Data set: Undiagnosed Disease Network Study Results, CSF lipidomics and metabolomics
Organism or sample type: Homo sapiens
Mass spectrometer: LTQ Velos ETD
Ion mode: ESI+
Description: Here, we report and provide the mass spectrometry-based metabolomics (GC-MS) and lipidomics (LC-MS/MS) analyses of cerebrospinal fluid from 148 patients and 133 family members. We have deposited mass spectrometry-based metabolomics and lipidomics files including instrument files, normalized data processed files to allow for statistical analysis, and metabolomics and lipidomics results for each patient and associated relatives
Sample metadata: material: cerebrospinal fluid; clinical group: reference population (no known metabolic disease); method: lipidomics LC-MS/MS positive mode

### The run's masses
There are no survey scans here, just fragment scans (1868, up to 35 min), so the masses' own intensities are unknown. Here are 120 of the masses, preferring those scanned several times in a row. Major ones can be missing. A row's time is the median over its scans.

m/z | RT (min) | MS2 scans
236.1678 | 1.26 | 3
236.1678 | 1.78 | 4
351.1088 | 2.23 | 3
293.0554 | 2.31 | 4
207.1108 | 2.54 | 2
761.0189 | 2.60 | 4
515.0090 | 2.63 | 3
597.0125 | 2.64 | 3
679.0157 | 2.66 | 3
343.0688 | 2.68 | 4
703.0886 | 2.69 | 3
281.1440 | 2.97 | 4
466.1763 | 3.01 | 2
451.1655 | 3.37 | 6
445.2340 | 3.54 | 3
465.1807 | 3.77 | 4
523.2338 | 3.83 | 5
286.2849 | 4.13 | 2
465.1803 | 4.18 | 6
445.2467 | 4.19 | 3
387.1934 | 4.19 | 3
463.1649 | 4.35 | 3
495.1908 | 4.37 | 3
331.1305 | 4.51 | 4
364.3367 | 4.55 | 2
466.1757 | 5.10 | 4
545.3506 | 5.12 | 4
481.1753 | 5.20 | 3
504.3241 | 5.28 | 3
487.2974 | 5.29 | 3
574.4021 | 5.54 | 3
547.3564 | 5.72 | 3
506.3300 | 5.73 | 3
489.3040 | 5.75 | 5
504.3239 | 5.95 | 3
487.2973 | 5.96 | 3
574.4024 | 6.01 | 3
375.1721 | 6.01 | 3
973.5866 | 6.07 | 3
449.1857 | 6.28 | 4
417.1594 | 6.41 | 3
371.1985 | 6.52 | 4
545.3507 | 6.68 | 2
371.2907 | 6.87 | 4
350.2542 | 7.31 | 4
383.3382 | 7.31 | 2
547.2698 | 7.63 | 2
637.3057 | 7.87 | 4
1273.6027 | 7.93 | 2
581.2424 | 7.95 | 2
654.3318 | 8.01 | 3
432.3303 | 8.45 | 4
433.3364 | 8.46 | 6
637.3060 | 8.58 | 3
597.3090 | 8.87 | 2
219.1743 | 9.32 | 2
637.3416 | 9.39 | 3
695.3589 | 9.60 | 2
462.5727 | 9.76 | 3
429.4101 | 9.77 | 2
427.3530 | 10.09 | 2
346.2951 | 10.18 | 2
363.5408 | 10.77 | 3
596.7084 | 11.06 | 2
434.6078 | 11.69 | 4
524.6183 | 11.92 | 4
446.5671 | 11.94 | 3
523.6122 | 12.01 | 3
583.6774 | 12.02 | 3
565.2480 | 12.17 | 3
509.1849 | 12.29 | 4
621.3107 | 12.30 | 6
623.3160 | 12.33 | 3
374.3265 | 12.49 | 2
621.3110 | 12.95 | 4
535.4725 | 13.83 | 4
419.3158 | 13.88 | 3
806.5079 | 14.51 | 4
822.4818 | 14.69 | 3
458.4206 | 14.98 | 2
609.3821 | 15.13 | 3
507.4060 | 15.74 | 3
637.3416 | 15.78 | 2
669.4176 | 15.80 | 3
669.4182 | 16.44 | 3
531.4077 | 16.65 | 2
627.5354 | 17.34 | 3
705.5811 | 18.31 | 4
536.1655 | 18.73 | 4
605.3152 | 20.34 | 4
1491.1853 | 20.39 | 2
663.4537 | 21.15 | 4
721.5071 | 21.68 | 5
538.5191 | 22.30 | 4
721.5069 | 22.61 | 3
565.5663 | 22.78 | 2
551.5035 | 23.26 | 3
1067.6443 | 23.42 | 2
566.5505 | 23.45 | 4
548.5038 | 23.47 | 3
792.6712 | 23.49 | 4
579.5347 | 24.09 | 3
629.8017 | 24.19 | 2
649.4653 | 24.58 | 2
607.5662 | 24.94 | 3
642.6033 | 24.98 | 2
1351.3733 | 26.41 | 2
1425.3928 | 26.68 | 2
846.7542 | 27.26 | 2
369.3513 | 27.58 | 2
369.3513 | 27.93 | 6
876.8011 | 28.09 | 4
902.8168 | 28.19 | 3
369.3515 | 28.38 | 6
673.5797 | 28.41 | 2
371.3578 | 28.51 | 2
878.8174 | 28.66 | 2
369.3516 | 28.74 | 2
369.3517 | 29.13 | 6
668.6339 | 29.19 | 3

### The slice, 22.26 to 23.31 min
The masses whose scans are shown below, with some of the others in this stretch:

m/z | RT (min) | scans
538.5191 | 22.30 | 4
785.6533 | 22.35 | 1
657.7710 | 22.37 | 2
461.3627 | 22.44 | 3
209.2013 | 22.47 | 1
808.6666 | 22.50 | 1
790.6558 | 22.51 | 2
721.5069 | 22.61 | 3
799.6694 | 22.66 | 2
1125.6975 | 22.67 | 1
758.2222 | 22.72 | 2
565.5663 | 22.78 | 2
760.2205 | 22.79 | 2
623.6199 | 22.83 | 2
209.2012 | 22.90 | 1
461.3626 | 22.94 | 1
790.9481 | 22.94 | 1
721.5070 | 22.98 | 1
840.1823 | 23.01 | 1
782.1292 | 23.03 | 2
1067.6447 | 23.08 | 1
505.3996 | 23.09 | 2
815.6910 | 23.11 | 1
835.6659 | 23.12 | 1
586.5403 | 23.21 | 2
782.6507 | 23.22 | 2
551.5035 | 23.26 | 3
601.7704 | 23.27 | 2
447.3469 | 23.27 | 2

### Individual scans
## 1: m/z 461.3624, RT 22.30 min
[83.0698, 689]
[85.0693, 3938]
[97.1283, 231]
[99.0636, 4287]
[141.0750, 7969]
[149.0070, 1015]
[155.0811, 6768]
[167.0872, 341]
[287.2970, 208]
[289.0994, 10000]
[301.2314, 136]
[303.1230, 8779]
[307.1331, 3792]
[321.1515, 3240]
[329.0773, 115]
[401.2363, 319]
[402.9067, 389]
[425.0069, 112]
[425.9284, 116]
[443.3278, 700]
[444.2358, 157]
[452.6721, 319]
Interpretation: Composition C29H49O4+; not identified further. A better scan would help confirm this. Some main peaks are unassigned, so the spectrum may be mixed.

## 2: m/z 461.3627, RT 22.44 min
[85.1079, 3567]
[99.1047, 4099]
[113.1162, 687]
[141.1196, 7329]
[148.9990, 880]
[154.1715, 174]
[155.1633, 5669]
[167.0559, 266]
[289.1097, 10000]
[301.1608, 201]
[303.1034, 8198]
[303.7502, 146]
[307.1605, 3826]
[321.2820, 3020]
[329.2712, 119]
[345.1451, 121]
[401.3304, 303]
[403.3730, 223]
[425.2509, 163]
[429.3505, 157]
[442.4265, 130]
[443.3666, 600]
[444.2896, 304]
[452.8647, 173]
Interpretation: Ion formula probably C29H49O4+. A better scan would help confirm this. Some main peaks are unassigned, so the spectrum may be mixed.

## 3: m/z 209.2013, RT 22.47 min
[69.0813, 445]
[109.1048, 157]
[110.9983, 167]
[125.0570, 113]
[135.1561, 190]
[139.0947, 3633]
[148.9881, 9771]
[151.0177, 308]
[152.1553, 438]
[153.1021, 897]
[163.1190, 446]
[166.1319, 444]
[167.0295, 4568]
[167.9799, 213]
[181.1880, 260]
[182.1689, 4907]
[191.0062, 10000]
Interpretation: Composition C13H25N2+; not identified further. A better scan would help confirm this. Some main peaks are unassigned, so the spectrum may be mixed.

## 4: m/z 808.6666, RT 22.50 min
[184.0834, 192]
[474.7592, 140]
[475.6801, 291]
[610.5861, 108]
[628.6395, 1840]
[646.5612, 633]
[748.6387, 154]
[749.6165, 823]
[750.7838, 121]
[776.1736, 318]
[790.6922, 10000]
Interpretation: Composition C48H90NO8+; not identified further. A better scan would help confirm this. Some main peaks are unassigned, so the spectrum may be mixed.

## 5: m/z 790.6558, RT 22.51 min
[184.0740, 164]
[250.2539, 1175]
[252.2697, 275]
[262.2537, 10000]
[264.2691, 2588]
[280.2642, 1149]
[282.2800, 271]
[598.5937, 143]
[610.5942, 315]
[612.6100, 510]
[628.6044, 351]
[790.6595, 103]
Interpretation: Tentatively the lipid HexCer 42:3;O2 (C48H89NO8, [M+H-H2O]+). Confidence 0.57.
Fragment ions: 250.2539: C17H32N+; 262.2537: C18H32N+; 264.2691: C18H34N+; 280.2642: C18H34NO+; 612.6100: C42H78NO+; 790.6595: C48H88NO7+ (precursor)

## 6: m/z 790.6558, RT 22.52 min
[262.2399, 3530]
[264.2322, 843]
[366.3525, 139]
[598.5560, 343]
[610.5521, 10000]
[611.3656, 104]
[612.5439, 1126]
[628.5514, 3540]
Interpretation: Tentatively the lipid HexCer 42:3;O2 (C48H89NO8, [M+H-H2O]+). A better scan would help confirm this. Confidence 0.53.
Fragment ions: 264.2322: C17H30NO+; 628.5514: C37H74NO6+

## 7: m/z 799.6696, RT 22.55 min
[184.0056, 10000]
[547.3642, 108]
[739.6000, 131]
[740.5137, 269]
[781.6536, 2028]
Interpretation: Composition C46H92N2O6P+; not identified further. A better scan would help confirm this.

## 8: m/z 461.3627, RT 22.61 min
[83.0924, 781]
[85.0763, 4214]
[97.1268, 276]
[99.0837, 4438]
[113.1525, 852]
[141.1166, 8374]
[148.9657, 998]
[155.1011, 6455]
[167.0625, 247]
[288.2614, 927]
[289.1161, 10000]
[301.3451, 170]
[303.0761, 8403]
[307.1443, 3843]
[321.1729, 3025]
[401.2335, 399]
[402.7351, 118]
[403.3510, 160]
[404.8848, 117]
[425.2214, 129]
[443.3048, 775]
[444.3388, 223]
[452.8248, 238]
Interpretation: Composition C29H49O4+; not identified further. A better scan would help confirm this. Some main peaks are unassigned, so the spectrum may be mixed.

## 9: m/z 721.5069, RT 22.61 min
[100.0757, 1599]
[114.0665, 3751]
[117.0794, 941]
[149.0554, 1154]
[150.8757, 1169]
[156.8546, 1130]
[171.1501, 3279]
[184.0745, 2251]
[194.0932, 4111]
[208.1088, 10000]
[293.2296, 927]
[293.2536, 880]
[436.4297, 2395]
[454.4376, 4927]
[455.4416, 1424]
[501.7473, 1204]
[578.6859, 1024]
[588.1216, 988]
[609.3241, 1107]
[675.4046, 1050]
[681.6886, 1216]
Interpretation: Low-mass fragments fit 171.1501 C9H19N2O+, 114.0665 C4H8N3O+, 100.0757 C5H10NO+. Formula: undetermined. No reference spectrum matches.

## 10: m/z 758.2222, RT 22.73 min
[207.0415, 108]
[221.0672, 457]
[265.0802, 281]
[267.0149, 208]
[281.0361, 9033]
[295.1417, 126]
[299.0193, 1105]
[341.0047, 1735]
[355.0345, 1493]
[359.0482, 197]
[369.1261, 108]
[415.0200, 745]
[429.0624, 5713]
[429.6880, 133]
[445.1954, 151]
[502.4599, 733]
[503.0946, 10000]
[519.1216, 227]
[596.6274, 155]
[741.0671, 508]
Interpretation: Reads as siloxane background ion. A better scan would help confirm this. Confidence 0.93.

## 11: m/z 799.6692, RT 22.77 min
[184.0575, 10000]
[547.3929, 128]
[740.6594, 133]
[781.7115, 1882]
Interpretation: Ion formula probably C46H92N2O6P+. A better scan would help confirm this. Some main peaks are unassigned, so the spectrum may be mixed.

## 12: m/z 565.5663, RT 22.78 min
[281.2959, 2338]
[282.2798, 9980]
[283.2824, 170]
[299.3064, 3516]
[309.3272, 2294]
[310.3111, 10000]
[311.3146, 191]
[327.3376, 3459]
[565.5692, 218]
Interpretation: Likely N-[2-(hexadecanoylamino)ethyl]octadecanamide, CCCCCCCCCCCCCCCCCC(=O)NCCNC(=O)CCCCCCCCCCCCCCC or a close isomer (C36H72N2O2, [M+H]+). Confidence 0.73. Likely class: Fatty Acyls.
Fragment ions: 281.2959: C18H37N2+; 282.2798: C18H36NO+; 299.3064: C18H39N2O+; 309.3272: C20H41N2+; 310.3111: C20H40NO+; 327.3376: C20H43N2O+; 565.5692: C36H73N2O2+ (precursor)

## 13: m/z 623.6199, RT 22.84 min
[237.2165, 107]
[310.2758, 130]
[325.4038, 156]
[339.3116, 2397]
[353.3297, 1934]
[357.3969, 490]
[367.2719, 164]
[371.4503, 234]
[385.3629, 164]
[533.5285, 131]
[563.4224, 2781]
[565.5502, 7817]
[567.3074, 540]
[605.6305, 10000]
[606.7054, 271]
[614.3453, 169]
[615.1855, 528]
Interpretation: Reads as inorganic or metal-containing ion. A better scan would help confirm this. Confidence 0.78.

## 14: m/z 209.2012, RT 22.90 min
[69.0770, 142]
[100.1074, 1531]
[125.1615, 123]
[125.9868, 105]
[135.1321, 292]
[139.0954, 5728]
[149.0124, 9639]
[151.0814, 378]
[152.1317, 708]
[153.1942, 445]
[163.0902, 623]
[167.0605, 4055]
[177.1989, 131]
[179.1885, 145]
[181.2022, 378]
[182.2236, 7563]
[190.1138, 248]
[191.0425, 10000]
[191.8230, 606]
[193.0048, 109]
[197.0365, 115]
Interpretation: Composition C13H25N2+; not identified further. A better scan would help confirm this. Some main peaks are unassigned, so the spectrum may be mixed.

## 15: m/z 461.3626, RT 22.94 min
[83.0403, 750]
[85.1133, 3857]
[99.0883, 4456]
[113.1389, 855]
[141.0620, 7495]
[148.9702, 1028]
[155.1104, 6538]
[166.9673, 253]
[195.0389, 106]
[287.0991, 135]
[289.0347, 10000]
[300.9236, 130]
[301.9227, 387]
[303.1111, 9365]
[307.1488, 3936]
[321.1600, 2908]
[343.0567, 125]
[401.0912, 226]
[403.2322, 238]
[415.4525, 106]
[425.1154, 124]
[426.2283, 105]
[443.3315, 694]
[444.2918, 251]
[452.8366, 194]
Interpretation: Composition C29H49O4+; not identified further. A better scan would help confirm this. Some main peaks are unassigned, so the spectrum may be mixed.

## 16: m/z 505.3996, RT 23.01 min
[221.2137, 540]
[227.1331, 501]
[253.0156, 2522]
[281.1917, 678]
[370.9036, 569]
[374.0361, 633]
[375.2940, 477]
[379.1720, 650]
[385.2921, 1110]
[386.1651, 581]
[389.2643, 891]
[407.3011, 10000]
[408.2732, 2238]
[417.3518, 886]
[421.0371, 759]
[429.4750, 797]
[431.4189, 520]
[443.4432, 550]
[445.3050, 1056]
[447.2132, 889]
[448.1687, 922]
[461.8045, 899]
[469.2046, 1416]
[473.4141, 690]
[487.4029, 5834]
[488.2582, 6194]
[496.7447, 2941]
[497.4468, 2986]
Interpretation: Ion formula probably C30H53N2O4+. A better scan would help confirm this.

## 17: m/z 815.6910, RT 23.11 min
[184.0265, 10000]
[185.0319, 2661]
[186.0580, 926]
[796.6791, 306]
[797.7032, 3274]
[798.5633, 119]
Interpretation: Ion formula probably C47H94N2O6P+. The selected precursor is its M+2 isotope peak.

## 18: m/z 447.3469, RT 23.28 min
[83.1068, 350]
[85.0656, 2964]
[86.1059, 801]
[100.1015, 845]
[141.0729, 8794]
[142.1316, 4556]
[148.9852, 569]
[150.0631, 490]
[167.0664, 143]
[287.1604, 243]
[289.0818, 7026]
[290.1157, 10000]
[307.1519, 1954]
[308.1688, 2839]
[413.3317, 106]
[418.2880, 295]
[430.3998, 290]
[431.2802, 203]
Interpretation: Ion formula probably C28H47O4+. Some main peaks are unassigned, so the spectrum may be mixed.

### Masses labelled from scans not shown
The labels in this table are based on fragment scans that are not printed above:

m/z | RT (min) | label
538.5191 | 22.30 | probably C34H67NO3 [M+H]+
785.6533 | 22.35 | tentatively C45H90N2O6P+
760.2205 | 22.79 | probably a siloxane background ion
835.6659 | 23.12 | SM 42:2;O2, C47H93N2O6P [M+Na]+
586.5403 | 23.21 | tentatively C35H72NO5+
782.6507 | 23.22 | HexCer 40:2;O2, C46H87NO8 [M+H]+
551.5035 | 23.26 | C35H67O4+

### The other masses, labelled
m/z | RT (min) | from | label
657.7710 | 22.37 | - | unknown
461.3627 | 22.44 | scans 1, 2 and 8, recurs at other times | probably C29H49O4+ (the spectrum may be mixed) (perhaps background, or a peak's tail)
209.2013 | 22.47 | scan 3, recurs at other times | probably C13H25N2+ (the spectrum may be mixed) (perhaps background, or a peak's tail)
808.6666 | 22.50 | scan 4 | probably C48H90NO8+ (the spectrum may be mixed)
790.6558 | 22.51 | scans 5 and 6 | tentatively HexCer 42:3;O2, C48H89NO8 [M+H-H2O]+
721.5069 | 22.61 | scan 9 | unknown
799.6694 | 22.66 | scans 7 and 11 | probably C46H92N2O6P+
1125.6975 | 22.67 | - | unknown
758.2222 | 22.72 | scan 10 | probably a siloxane background ion
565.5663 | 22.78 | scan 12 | likely N-[2-(hexadecanoylamino)ethyl]octadecanamide or an isomer, C36H72N2O2 [M+H]+, usually a lab contaminant
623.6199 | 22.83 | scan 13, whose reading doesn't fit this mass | unknown
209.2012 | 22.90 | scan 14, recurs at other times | probably C13H25N2+ (the spectrum may be mixed) (perhaps background, or a peak's tail)
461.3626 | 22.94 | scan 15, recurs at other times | probably C29H49O4+ (the spectrum may be mixed) (perhaps background, or a peak's tail)
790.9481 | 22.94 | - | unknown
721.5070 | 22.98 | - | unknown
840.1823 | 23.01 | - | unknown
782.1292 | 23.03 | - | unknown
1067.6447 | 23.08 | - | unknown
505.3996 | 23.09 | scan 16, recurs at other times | tentatively C30H53N2O4+ (perhaps background, or a peak's tail)
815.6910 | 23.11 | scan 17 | perhaps an isotope peak of C47H94N2O6P+
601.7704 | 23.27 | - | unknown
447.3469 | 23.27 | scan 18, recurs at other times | tentatively C28H47O4+ (the spectrum may be mixed) (perhaps background, or a peak's tail)